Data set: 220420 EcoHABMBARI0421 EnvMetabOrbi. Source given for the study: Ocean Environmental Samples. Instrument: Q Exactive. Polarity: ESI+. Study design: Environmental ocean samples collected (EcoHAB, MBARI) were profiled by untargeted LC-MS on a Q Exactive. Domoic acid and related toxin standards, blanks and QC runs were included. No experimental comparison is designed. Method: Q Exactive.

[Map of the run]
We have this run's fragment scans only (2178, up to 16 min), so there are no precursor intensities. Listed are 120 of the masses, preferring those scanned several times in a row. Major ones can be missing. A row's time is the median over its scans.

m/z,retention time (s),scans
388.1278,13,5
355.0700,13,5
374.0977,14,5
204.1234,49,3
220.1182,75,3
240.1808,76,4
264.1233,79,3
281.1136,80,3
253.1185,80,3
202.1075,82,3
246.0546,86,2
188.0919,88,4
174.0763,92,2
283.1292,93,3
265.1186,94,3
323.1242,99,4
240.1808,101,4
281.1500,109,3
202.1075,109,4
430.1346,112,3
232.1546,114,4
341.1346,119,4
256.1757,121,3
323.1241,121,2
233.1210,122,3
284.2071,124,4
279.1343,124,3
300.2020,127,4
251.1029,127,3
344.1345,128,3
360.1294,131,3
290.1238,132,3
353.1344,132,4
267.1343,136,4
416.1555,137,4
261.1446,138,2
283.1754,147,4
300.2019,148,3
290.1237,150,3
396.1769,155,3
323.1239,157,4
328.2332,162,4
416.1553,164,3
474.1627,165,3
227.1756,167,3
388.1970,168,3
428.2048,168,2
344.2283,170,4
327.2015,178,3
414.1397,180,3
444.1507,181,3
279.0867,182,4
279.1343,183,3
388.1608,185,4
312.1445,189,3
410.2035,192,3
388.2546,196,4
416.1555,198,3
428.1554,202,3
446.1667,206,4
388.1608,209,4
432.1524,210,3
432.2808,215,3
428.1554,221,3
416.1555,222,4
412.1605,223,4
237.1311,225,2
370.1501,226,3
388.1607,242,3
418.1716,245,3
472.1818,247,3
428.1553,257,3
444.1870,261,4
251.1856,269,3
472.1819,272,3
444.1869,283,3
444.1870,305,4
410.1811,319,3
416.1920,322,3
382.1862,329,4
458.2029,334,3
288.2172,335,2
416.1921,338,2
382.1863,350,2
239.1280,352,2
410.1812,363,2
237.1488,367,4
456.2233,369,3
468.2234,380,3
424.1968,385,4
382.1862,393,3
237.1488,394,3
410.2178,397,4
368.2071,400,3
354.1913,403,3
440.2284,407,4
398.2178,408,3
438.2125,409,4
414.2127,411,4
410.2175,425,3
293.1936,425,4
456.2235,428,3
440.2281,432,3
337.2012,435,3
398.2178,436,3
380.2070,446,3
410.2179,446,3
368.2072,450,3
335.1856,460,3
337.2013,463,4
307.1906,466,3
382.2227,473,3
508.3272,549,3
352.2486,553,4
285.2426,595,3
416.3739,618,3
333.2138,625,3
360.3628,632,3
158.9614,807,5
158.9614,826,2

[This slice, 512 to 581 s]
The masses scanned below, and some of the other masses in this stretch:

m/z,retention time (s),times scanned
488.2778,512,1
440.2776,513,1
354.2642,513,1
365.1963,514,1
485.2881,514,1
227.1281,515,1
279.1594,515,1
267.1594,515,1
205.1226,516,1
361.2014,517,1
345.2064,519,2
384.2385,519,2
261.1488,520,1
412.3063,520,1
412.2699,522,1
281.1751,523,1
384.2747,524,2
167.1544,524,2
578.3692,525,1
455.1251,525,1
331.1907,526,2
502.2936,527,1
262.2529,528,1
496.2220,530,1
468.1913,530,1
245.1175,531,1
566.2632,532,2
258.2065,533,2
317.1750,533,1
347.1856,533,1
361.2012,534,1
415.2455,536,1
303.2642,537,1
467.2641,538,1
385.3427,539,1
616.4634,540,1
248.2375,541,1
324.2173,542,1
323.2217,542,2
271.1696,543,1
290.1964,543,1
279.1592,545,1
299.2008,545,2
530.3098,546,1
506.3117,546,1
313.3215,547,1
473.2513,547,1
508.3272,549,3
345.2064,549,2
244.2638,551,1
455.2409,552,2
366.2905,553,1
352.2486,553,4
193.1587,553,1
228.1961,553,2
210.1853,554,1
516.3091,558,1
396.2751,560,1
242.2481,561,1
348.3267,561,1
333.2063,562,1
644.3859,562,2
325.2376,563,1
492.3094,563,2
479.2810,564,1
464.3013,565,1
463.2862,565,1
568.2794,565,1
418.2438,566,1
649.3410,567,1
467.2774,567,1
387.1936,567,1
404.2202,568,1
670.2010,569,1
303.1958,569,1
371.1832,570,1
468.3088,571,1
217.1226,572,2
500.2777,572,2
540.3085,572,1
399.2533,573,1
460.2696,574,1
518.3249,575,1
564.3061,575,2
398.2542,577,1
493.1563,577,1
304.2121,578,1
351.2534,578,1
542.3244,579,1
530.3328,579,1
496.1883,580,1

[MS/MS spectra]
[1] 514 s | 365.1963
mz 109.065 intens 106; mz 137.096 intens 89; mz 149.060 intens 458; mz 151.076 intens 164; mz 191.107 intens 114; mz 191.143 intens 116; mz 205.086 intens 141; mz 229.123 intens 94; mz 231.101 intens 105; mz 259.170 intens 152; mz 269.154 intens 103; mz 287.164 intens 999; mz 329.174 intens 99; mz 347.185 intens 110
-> Ion C20H29O6+, likely [M+H]+ of C20H28O6; structure open.
Ranked candidates for C20H28O6 [M+H]+:
CC(=O)OC1CCC(C)(C)C2(O)C(O)C3C(=O)C4=C(CC3CC12)OCC4 (0.10)
COC(=O)C1(C)CCCC2(C)C1CCC1(O)OC12CCC1=CCOC1=O (0.04)
not listed (0.86)
Peak assignments:
347.185: C20H27O5+ (loss of H2O)
287.164: C18H23O3+ (loss of C2H6O3)
269.154: C18H21O2+
259.170: C17H23O2+
229.123: C15H17O2+
205.086: C12H13O3+
191.143: C13H19O+
191.107: C12H15O2+
151.076: C9H11O2+
149.060: C9H9O2+
137.096: C9H13O+
109.065: C7H9O+

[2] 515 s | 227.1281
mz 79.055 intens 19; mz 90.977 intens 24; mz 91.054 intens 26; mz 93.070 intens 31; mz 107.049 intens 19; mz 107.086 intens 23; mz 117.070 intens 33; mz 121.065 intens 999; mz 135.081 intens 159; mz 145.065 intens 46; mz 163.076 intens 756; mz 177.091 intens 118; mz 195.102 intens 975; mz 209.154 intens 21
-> Ion formula C12H19O4+; adduct and structure open.
Peak assignments:
195.102: C11H15O3+ (loss of CH4O)
177.091: C11H13O2+
163.076: C10H11O2+
145.065: C10H9O+
135.081: C9H11O+ (loss of C3H8O3)
121.065: C8H9O+

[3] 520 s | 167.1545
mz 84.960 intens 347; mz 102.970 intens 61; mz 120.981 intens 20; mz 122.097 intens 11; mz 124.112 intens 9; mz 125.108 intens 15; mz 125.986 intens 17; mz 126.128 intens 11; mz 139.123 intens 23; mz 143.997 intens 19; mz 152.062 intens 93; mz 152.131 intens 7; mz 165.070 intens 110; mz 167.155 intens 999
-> Ion formula probably C10H19N2+. The call may need more than this one scan.

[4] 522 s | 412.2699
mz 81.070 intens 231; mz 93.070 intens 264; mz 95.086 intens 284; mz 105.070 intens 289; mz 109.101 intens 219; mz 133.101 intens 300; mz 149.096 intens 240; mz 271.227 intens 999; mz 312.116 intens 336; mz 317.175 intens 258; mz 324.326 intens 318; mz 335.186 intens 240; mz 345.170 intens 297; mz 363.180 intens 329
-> Ion C22H38NO6+, likely [M+NH4]+ of C22H34O6; structure open.
Peak assignments:
335.186: C19H27O5+
317.175: C19H25O4+
271.227: C16H31O3+
149.096: C10H13O+
133.101: C10H13+
109.101: C8H13+
105.070: C8H9+
95.086: C7H11+
93.070: C7H9+
81.070: C6H9+

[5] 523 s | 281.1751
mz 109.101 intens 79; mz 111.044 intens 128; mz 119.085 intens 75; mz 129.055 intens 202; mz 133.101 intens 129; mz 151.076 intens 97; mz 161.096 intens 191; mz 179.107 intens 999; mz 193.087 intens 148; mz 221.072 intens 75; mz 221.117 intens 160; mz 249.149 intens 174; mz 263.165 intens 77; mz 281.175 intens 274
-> Ion C16H25O4+, likely [M+H]+ of C16H24O4; structure open.
Peak assignments:
281.175: C16H25O4+ precursor
263.165: C16H23O3+ (loss of H2O)
249.149: C15H21O3+ (loss of CH4O)
221.117: C13H17O3+ (loss of C3H8O)
193.087: C11H13O3+ (loss of C5H12O)
179.107: C11H15O2+
161.096: C11H13O+
151.076: C9H11O2+
133.101: C10H13+
129.055: C6H9O3+
119.085: C9H11+
111.044: C6H7O2+
109.101: C8H13+

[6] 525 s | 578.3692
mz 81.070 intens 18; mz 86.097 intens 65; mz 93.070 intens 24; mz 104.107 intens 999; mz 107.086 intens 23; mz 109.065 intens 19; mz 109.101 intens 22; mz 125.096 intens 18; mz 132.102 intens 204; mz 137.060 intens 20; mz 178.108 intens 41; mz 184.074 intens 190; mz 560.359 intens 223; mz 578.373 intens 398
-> Ion formula probably C32H52NO8+.
Peak assignments:
578.373: C32H52NO8+ precursor
560.359: C32H50NO7+ (loss of H2O)
178.108: C7H16NO4+
132.102: C6H14NO2+
104.107: C5H14NO+
86.097: C5H12N+

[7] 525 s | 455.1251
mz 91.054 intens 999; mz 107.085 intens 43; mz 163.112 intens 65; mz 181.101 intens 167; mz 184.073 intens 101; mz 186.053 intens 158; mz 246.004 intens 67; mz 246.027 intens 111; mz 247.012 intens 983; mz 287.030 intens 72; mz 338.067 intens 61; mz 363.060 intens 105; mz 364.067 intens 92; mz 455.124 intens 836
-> Ranked ion formulas (unconfirmed): C21H24N2NaO6S+, score 0.08. Low-mass fragments fit 163.112 C11H15O+, 91.054 C7H7+. Possible markers: 91.054 (benzyl or tropylium).

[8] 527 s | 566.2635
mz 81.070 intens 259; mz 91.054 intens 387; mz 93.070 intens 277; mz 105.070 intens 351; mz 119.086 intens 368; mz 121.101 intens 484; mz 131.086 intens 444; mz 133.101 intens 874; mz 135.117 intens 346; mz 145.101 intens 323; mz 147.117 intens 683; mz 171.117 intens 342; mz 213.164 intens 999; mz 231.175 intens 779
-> A weak lead: SQMG 16:4, C25H40O11S, [M+NH4]+.
Peak assignments:
231.175: C16H23O+
213.164: C16H21+
171.117: C13H15+
147.117: C11H15+
145.101: C11H13+
135.117: C10H15+
133.101: C10H13+
131.086: C10H11+
121.101: C9H13+
119.086: C9H11+
105.070: C8H9+
93.070: C7H9+
91.054: C7H7+
81.070: C6H9+

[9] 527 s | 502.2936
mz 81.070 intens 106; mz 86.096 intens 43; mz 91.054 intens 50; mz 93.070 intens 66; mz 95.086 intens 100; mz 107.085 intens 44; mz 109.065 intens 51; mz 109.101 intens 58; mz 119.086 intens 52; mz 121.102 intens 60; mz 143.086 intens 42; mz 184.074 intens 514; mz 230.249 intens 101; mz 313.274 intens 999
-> [M+H]+ of LPC 17:4, C25H44NO7P (rule-based lipid annotation).
Peak assignments:
313.274: C19H37O3+
230.249: C14H32NO+
184.074: C5H15NO4P+
143.086: C11H11+
121.102: C9H13+
119.086: C9H11+
109.101: C8H13+
109.065: C7H9O+
107.085: C8H11+
95.086: C7H11+
93.070: C7H9+
91.054: C7H7+
86.096: C5H12N+
81.070: C6H9+

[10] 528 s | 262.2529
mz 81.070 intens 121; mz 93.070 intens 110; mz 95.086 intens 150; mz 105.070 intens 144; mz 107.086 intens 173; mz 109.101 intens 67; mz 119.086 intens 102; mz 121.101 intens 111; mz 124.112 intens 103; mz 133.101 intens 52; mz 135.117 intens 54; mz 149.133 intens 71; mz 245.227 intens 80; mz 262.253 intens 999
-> Ion formula C18H32N+; adduct and structure open.
Peak assignments:
262.253: C18H32N+ precursor
245.227: C18H29+ (loss of NH3)
149.133: C11H17+
135.117: C10H15+
133.101: C10H13+
124.112: C8H14N+
121.101: C9H13+
119.086: C9H11+
109.101: C8H13+
107.086: C8H11+
105.070: C8H9+
95.086: C7H11+
93.070: C7H9+
81.070: C6H9+

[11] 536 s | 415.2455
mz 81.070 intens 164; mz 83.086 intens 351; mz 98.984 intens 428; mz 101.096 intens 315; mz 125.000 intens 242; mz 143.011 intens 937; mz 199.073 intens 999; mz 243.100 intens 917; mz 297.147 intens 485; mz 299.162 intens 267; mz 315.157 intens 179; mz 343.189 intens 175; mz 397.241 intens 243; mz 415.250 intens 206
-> [M+H]+ of C18H39O8P; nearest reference CCCCOCCOP(=O)(OCCOCCCC)OCCOCCC(C)O, or a close isomer.
Peak assignments:
415.250: C18H40O8P+ precursor
343.189: C14H32O7P+ (loss of C4H8O)
315.157: C12H28O7P+
299.162: C12H28O6P+
297.147: C12H26O6P+
243.100: C8H20O6P+
199.073: C6H16O5P+
143.011: C2H8O5P+
125.000: C2H6O4P+
101.096: C6H13O+
98.984: H4O4P+
83.086: C6H11+
81.070: C6H9+

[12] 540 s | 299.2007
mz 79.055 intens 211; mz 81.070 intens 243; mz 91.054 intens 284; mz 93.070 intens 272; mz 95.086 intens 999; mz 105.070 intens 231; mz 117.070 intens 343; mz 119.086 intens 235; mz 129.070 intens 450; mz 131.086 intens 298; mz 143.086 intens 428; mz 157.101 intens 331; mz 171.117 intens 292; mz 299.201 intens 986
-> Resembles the [M+H-H2O]+ spectrum of FA 20:5;O (m/z 301.2162); the precursor differs by -H2. That gives C20H27O2+. The link is tentative.
Peak assignments:
299.201: C20H27O2+ precursor
171.117: C13H15+
157.101: C12H13+
143.086: C11H11+
131.086: C10H11+
129.070: C10H9+
119.086: C9H11+
117.070: C9H9+
105.070: C8H9+
95.086: C7H11+
93.070: C7H9+
91.054: C7H7+
81.070: C6H9+
79.055: C6H7+

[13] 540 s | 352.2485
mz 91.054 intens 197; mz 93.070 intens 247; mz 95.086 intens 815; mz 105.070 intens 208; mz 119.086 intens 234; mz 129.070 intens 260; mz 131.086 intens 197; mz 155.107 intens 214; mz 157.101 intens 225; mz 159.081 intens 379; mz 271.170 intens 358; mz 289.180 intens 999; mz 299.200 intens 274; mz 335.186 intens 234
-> Ion C20H34NO4+, likely [M+NH4]+ of C20H30O4; structure open.
Peak assignments:
299.200: C20H27O2+ (loss of 2 H2O + NH3)
289.180: C18H25O3+
271.170: C18H23O2+
159.081: C11H11O+
157.101: C12H13+
155.107: C9H15O2+
131.086: C10H11+
129.070: C10H9+
119.086: C9H11+
105.070: C8H9+
95.086: C7H11+
93.070: C7H9+
91.054: C7H7+

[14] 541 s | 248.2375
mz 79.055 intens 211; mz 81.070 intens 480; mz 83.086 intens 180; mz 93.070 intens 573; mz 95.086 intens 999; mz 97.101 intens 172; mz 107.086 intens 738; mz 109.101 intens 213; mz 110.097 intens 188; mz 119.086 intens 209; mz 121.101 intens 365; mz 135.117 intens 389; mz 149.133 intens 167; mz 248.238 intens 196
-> Ion formula C17H30N+; adduct and structure open.
Peak assignments:
248.238: C17H30N+ precursor
149.133: C11H17+ (loss of C6H13N)
135.117: C10H15+
121.101: C9H13+
119.086: C9H11+
110.097: C7H12N+
109.101: C8H13+
107.086: C8H11+
97.101: C7H13+
95.086: C7H11+
93.070: C7H9+
83.086: C6H11+
81.070: C6H9+
79.055: C6H7+

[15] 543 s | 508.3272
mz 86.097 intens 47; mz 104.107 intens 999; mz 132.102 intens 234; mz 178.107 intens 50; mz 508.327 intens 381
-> Likely CCC=CCC=CCC=CCC=CCC=CCC(=O)OCC(O)COC(OCC[N+](C)(C)C)C(=O)[O-] or a close isomer (C28H45NO7, [M+H]+).
Peak assignments:
508.327: C28H46NO7+ precursor
178.107: C7H16NO4+
132.102: C6H14NO2+
104.107: C5H14NO+
86.097: C5H12N+

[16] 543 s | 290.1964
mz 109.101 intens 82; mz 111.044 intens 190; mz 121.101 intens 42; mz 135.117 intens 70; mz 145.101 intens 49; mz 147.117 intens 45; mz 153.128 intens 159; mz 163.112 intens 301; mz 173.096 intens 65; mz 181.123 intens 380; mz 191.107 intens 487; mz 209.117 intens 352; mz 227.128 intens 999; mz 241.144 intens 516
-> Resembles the [M+NH4]+ spectrum of 4-Oxododecanedioic acid (O=C(O)CCCCCCCC(=O)CCC(=O)O, m/z 262.1649); the precursor differs by +C2H4. That gives C14H24O5 ([M+NH4]+). The formula is firmer than the structure.
Peak assignments:
227.128: C12H19O4+
209.117: C12H17O3+
191.107: C12H15O2+
181.123: C11H17O2+
173.096: C12H13O+
163.112: C11H15O+
153.128: C10H17O+
147.117: C11H15+
145.101: C11H13+
135.117: C10H15+
121.101: C9H13+
111.044: C6H7O2+
109.101: C8H13+

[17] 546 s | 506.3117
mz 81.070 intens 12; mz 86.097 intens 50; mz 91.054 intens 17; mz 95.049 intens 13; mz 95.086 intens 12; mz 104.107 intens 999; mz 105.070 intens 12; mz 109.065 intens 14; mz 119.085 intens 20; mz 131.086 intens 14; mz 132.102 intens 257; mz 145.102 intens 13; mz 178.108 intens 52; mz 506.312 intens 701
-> Ion formula probably C28H44NO7+.
Peak assignments:
506.312: C28H44NO7+ precursor
178.108: C7H16NO4+
132.102: C6H14NO2+
104.107: C5H14NO+
86.097: C5H12N+

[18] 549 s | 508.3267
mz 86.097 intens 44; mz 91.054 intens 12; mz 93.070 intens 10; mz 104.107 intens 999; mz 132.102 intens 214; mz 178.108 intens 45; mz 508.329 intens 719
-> Likely CCC=CCC=CCC=CCC=CCC=CCC(=O)OCC(O)COC(OCC[N+](C)(C)C)C(=O)[O-] or a close isomer (C28H45NO7, [M+H]+).
Peak assignments:
508.329: C28H46NO7+ precursor
178.108: C7H16NO4+
132.102: C6H14NO2+
104.107: C5H14NO+
86.097: C5H12N+

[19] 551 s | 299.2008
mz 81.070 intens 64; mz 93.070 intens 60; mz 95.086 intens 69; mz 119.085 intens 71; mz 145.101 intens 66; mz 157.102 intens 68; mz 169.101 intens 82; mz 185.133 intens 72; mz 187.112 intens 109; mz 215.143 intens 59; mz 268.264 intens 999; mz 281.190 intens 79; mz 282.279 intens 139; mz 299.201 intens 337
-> Ion formula C20H27O2+; adduct and structure open. Much of the strong signal is not assigned to this ion.

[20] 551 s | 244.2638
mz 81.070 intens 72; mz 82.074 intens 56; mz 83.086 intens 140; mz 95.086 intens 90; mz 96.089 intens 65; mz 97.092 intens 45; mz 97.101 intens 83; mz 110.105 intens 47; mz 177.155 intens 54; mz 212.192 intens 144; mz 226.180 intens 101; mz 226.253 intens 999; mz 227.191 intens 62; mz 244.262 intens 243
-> Ion C15H34NO+, likely [M+H]+ of C15H33NO; structure open.
Peak assignments:
244.262: C15H34NO+ precursor
226.253: C15H32N+ (loss of H2O)
97.101: C7H13+
95.086: C7H11+
83.086: C6H11+
81.070: C6H9+

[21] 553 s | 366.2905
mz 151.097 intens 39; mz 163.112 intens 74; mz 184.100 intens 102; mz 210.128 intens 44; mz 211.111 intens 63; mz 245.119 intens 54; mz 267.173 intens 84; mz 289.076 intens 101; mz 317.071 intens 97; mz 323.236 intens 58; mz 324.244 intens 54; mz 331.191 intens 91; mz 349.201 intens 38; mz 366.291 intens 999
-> Mass differences fit C3H6 to 324.244. Low-mass fragments fit 163.112 C11H15O+, 151.097 C6H15O4+.

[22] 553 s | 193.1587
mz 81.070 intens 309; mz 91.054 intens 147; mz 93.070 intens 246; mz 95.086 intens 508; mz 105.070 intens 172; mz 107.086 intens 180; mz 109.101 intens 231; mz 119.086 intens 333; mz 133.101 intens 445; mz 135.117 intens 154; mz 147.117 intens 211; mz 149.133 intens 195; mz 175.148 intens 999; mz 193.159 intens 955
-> Ion formula C13H21O+; adduct and structure open. Possibly formed in the source.
Peak assignments:
193.159: C13H21O+ precursor
175.148: C13H19+ (loss of H2O)
149.133: C11H17+ (loss of C2H4O)
147.117: C11H15+ (loss of C2H6O)
135.117: C10H15+ (loss of C3H6O)
133.101: C10H13+ (loss of C3H8O)
119.086: C9H11+ (loss of C4H10O)
109.101: C8H13+ (loss of C5H8O)
107.086: C8H11+ (loss of C5H10O)
105.070: C8H9+ (loss of C5H12O)
95.086: C7H11+ (loss of C6H10O)
93.070: C7H9+
91.054: C7H7+
81.070: C6H9+

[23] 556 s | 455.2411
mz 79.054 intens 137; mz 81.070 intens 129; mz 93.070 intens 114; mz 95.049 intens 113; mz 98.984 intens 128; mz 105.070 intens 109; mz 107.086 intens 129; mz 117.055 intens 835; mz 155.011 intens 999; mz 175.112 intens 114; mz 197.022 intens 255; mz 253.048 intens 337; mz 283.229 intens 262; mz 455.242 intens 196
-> Probably LPG 14:1, C20H39O9P, as [M+H]+.
Peak assignments:
455.242: C20H40O9P+ precursor
253.048: C8H14O7P+
197.022: C5H10O6P+
175.112: C12H15O+
155.011: C3H8O5P+
117.055: C5H9O3+
107.086: C8H11+
105.070: C8H9+
98.984: H4O4P+
95.049: C6H7O+
93.070: C7H9+
81.070: C6H9+
79.054: C6H7+

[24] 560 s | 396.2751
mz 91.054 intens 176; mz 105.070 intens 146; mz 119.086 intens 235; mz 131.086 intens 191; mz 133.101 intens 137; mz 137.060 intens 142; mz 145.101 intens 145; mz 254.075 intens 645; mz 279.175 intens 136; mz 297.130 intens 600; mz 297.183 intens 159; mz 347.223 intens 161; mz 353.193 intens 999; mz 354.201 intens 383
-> Ion C22H38NO5+, likely [M+NH4]+ of C22H34O5; structure open.

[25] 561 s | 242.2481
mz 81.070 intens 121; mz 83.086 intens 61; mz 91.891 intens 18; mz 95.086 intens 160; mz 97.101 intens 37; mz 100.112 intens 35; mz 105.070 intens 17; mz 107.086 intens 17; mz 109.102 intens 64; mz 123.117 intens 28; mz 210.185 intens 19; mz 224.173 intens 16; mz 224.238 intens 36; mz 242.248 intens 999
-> Ion C15H32NO+, likely [M+H]+ of C15H31NO; structure open.
Ranked candidates for C15H31NO [M+H]+:
2-aminopentadec-4-en-1-ol, CCCCCCCCCCC=CCC(N)CO (0.31)
15-aminopentadecan-2-one, CC(=O)CCCCCCCCCCCCCN (0.20)
not listed (0.49)
Peak assignments:
242.248: C15H32NO+ precursor
224.238: C15H30N+ (loss of H2O)
123.117: C9H15+
109.102: C8H13+
107.086: C8H11+
100.112: C6H14N+
97.101: C7H13+
95.086: C7H11+
83.086: C6H11+
81.070: C6H9+

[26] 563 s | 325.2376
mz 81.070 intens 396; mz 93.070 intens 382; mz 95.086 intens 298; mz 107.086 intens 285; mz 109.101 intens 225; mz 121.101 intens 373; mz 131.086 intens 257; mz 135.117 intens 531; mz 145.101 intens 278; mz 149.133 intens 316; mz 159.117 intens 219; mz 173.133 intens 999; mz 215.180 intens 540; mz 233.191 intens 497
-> Ion formula C19H33O4+; adduct and structure open.
Peak assignments:
233.191: C16H25O+ (loss of C3H8O3)
215.180: C16H23+
173.133: C13H17+
159.117: C12H15+
149.133: C11H17+
145.101: C11H13+
135.117: C10H15+
131.086: C10H11+
121.101: C9H13+
109.101: C8H13+
107.086: C8H11+
95.086: C7H11+
93.070: C7H9+
81.070: C6H9+

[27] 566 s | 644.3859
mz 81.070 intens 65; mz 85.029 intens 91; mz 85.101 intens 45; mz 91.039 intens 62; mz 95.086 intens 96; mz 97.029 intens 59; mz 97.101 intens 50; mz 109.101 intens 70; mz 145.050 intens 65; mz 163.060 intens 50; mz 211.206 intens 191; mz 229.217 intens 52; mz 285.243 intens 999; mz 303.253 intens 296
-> Ion formula probably C29H58NO14+.
Peak assignments:
303.253: C17H35O4+
285.243: C17H33O3+
229.217: C14H29O2+
211.206: C14H27O+
163.060: C6H11O5+
145.050: C6H9O4+
109.101: C8H13+
97.101: C7H13+
97.029: C5H5O2+
95.086: C7H11+
91.039: C3H7O3+
85.101: C6H13+
85.029: C4H5O2+
81.070: C6H9+

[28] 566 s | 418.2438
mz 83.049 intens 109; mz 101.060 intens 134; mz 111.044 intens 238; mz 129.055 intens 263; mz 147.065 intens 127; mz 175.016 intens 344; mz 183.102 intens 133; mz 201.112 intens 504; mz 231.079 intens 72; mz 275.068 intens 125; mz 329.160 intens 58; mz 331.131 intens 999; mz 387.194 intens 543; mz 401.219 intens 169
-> Ion formula C20H36NO8+; adduct and structure open. Much of the strong signal is not assigned to this ion.

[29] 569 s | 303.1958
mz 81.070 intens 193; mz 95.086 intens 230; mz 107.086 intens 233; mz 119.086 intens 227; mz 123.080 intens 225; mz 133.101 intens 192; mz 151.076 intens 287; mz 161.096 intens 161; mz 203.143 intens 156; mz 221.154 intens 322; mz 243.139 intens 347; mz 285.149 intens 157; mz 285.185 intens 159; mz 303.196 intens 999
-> Ion formula C19H27O3+; adduct and structure open.
Peak assignments:
303.196: C19H27O3+ precursor
285.185: C19H25O2+ (loss of H2O)
243.139: C16H19O2+ (loss of C3H8O)
221.154: C14H21O2+ (loss of C5H6O)
203.143: C14H19O+
161.096: C11H13O+
151.076: C9H11O2+
133.101: C10H13+
123.080: C8H11O+
119.086: C9H11+
107.086: C8H11+
95.086: C7H11+
81.070: C6H9+

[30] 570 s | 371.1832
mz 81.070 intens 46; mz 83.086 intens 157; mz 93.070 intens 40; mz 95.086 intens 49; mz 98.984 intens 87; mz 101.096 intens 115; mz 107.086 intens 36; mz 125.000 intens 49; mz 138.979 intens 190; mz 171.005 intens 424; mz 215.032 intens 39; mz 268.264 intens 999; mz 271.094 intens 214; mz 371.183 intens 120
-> Ion formula C20H28NaO5+; adduct and structure open. Another ion of the same compound would help confirm this. Much of the strong signal is not assigned to this ion.

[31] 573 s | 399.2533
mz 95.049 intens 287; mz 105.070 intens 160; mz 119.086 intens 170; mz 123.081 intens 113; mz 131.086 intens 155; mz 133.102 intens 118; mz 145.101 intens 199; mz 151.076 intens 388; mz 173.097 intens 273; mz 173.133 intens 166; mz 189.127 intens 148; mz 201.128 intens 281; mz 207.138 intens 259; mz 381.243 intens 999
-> Ion formula C25H35O4+; adduct and structure open.
Peak assignments:
381.243: C25H33O3+ (loss of H2O)
207.138: C13H19O2+
201.128: C14H17O+
189.127: C13H17O+
173.133: C13H17+
173.097: C12H13O+
151.076: C9H11O2+
145.101: C11H13+
133.102: C10H13+
131.086: C10H11+
123.081: C8H11O+
119.086: C9H11+
105.070: C8H9+
95.049: C6H7O+

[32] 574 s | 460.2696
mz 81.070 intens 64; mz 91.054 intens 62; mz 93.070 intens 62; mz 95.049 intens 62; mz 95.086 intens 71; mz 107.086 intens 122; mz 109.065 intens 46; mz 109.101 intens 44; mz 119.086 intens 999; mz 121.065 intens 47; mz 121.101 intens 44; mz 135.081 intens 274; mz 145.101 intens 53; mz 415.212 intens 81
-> Ion formula probably C26H38NO6+.
Peak assignments:
415.212: C24H31O6+ (loss of C2H7N)
145.101: C11H13+
135.081: C9H11O+
121.101: C9H13+
121.065: C8H9O+
119.086: C9H11+
109.101: C8H13+
109.065: C7H9O+
107.086: C8H11+
95.086: C7H11+
95.049: C6H7O+
93.070: C7H9+
91.054: C7H7+
81.070: C6H9+

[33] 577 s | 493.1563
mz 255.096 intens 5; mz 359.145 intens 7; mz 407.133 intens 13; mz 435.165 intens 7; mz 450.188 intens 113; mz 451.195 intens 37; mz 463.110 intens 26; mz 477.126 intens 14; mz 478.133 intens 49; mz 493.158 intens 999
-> Ion formula probably C30H22FN2O4+.

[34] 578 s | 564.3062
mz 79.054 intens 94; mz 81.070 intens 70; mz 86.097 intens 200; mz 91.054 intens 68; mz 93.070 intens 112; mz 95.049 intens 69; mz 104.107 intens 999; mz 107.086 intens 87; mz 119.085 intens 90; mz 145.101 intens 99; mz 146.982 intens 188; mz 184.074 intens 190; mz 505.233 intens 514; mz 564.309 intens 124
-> Probably LPC 20:5, C28H48NO7P, as [M+Na]+.
Peak assignments:
564.309: C28H48NNaO7P+ precursor
505.233: C25H39NaO7P+ (loss of C3H9N)
146.982: C2H5NaO4P+
145.101: C11H13+
119.085: C9H11+
107.086: C8H11+
104.107: C5H14NO+
95.049: C6H7O+
93.070: C7H9+
91.054: C7H7+
86.097: C5H12N+
81.070: C6H9+
79.054: C6H7+

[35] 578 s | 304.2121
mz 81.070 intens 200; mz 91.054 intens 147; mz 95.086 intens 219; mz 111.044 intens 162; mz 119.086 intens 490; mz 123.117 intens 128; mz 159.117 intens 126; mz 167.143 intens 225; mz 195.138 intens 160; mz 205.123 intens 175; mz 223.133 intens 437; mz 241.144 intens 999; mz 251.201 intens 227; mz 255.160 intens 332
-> Ion C15H30NO5+, likely [M+NH4]+ of C15H26O5; structure open.
Peak assignments:
255.160: C14H23O4+
241.144: C13H21O4+
223.133: C13H19O3+
205.123: C13H17O2+
195.138: C12H19O2+
167.143: C11H19O+
159.117: C12H15+
123.117: C9H15+
119.086: C9H11+
111.044: C6H7O2+
95.086: C7H11+
91.054: C7H7+
81.070: C6H9+

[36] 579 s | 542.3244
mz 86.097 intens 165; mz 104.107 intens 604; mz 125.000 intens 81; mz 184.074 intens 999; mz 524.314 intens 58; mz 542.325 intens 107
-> Appears at about the same time as scan 34, and together they fit one molecule, C28H48NO7P, as [M+Na]+ there and [M+H]+ here. LPC 20:5, C28H48NO7P, [M+H]+; lysophosphatidylcholine by its class-specific fragments.
Peak assignments:
542.325: C28H49NO7P+ precursor
524.314: C28H47NO6P+ (loss of H2O)
184.074: C5H15NO4P+
125.000: C2H6O4P+
104.107: C5H14NO+
86.097: C5H12N+

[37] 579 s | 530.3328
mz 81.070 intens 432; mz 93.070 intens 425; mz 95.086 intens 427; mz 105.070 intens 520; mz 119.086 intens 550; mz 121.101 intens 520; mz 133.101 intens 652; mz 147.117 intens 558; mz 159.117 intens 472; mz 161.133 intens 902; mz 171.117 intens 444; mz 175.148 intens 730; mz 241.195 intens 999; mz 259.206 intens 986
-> Ion C27H48NO9+, likely [M+NH4]+ of C27H44O9; structure open.
Peak assignments:
259.206: C18H27O+
241.195: C18H25+
175.148: C13H19+
171.117: C13H15+
161.133: C12H17+
159.117: C12H15+
147.117: C11H15+
133.101: C10H13+
121.101: C9H13+
119.086: C9H11+
105.070: C8H9+
95.086: C7H11+
93.070: C7H9+
81.070: C6H9+

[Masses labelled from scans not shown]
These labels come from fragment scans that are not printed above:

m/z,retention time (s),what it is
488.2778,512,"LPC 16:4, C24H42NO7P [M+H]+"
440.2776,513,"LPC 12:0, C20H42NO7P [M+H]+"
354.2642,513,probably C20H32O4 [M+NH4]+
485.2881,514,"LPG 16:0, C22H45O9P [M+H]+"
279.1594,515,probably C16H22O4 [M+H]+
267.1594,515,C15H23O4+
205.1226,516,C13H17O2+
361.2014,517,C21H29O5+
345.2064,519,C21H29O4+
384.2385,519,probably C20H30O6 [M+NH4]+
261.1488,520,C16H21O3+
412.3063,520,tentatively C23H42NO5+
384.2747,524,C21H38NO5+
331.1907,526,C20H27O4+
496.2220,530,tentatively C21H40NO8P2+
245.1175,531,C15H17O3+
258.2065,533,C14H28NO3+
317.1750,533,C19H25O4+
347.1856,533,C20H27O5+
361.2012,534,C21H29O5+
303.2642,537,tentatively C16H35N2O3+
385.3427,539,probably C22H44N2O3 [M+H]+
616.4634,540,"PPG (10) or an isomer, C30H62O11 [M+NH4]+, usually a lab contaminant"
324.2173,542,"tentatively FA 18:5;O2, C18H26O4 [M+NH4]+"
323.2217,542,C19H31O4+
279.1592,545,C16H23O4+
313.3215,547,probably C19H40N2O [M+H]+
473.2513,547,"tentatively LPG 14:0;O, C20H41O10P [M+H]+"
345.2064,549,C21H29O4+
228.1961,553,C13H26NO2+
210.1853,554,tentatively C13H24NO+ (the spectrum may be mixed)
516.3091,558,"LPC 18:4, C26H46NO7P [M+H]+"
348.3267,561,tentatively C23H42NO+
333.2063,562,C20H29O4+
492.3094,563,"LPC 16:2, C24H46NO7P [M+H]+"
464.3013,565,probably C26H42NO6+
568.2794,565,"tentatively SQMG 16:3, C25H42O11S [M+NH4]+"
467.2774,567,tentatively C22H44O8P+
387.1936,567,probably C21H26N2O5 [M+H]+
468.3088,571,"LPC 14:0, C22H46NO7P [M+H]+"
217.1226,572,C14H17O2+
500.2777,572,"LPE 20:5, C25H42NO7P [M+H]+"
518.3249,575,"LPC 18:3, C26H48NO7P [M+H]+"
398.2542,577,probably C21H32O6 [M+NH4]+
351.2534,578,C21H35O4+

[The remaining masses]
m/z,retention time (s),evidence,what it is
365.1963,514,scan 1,probably C20H28O6 [M+H]+
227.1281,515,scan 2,C12H19O4+
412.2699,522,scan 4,probably C22H34O6 [M+NH4]+
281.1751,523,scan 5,probably C16H24O4 [M+H]+
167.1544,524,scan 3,tentatively C10H19N2+
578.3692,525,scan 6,tentatively C32H52NO8+
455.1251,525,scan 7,unknown
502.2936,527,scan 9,"LPC 17:4, C25H44NO7P [M+H]+"
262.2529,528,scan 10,C18H32N+
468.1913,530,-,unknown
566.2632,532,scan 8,"tentatively SQMG 16:4, C25H40O11S [M+NH4]+"
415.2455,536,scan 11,"tentatively CCCCOCCOP(=O)(OCCOCCCC)OCCOCCC(C)O or an isomer, C18H39O8P [M+H]+, usually a lab contaminant"
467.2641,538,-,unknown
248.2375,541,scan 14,C17H30N+
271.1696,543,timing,probably [M+H-2H2O]+ of the molecule that gives 324.2173 (tentatively FA 18:5;O2)
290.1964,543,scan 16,probably C14H24O5 [M+NH4]+
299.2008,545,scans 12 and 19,C20H27O2+
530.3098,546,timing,probably [M+Na]+ of the molecule that gives 508.3272 (C28H45NO7)
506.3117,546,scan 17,tentatively C28H44NO7+
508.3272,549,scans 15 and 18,"likely CCC=CCC=CCC=CCC=CCC=CCC(=O)OCC(O)COC(OCC[N+](C)(C)C)C(=O)[O-] or an isomer, C28H45NO7 [M+H]+"
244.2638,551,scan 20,probably C15H33NO [M+H]+
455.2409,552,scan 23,"likely LPG 14:1, C20H39O9P [M+H]+"
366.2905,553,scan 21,unknown
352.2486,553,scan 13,probably C20H30O4 [M+NH4]+
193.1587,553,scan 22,C13H21O+
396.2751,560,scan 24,probably C22H34O5 [M+NH4]+
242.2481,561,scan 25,probably C15H31NO [M+H]+
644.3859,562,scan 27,tentatively C29H58NO14+
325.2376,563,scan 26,C19H33O4+
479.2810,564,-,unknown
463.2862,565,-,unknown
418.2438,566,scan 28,probably C20H36NO8+ (the spectrum may be mixed)
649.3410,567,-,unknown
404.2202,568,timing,probably [M+NH4]+ of the molecule that gives 387.1936 (C21H26N2O5)
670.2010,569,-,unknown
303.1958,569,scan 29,C19H27O3+
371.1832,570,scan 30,probably C20H28NaO5+ (the spectrum may be mixed)
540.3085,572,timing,probably [M+Na]+ of the molecule that gives 518.3249 (LPC 18:3)
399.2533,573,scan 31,C25H35O4+
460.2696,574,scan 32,tentatively C26H38NO6+
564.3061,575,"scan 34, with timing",probably [M+Na]+ of the molecule that gives 542.3244 (LPC 20:5)
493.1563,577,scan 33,tentatively C30H22FN2O4+
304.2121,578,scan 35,probably C15H26O5 [M+NH4]+
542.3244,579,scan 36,"LPC 20:5, C28H48NO7P [M+H]+"
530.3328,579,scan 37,probably C27H44O9 [M+NH4]+
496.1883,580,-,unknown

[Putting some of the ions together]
- At 542 s, 2 masses probably come from one molecule, tentatively FA 18:5;O2 (C18H26O4): 324.2173 [M+NH4]+ and 271.1696 [M+H-2H2O]+.
- At 549 s, 2 masses probably come from one molecule, likely CCC=CCC=CCC=CCC=CCC=CCC(=O)OCC(O)COC(OCC[N+](C)(C)C)C(=O)[O-] or an isomer (C28H45NO7): 508.3272 [M+H]+ and 530.3098 [M+Na]+.
- At 567 s, 2 masses probably come from one molecule, C21H26N2O5: 387.1936 [M+H]+ and 404.2202 [M+NH4]+.
- At 575 s, 2 masses probably come from one molecule, LPC 18:3 (C26H48NO7P): 518.3249 [M+H]+ and 540.3085 [M+Na]+.
- At 579 s, 2 masses probably come from one molecule, LPC 20:5 (C28H48NO7P): 542.3244 [M+H]+ and 564.3061 [M+Na]+.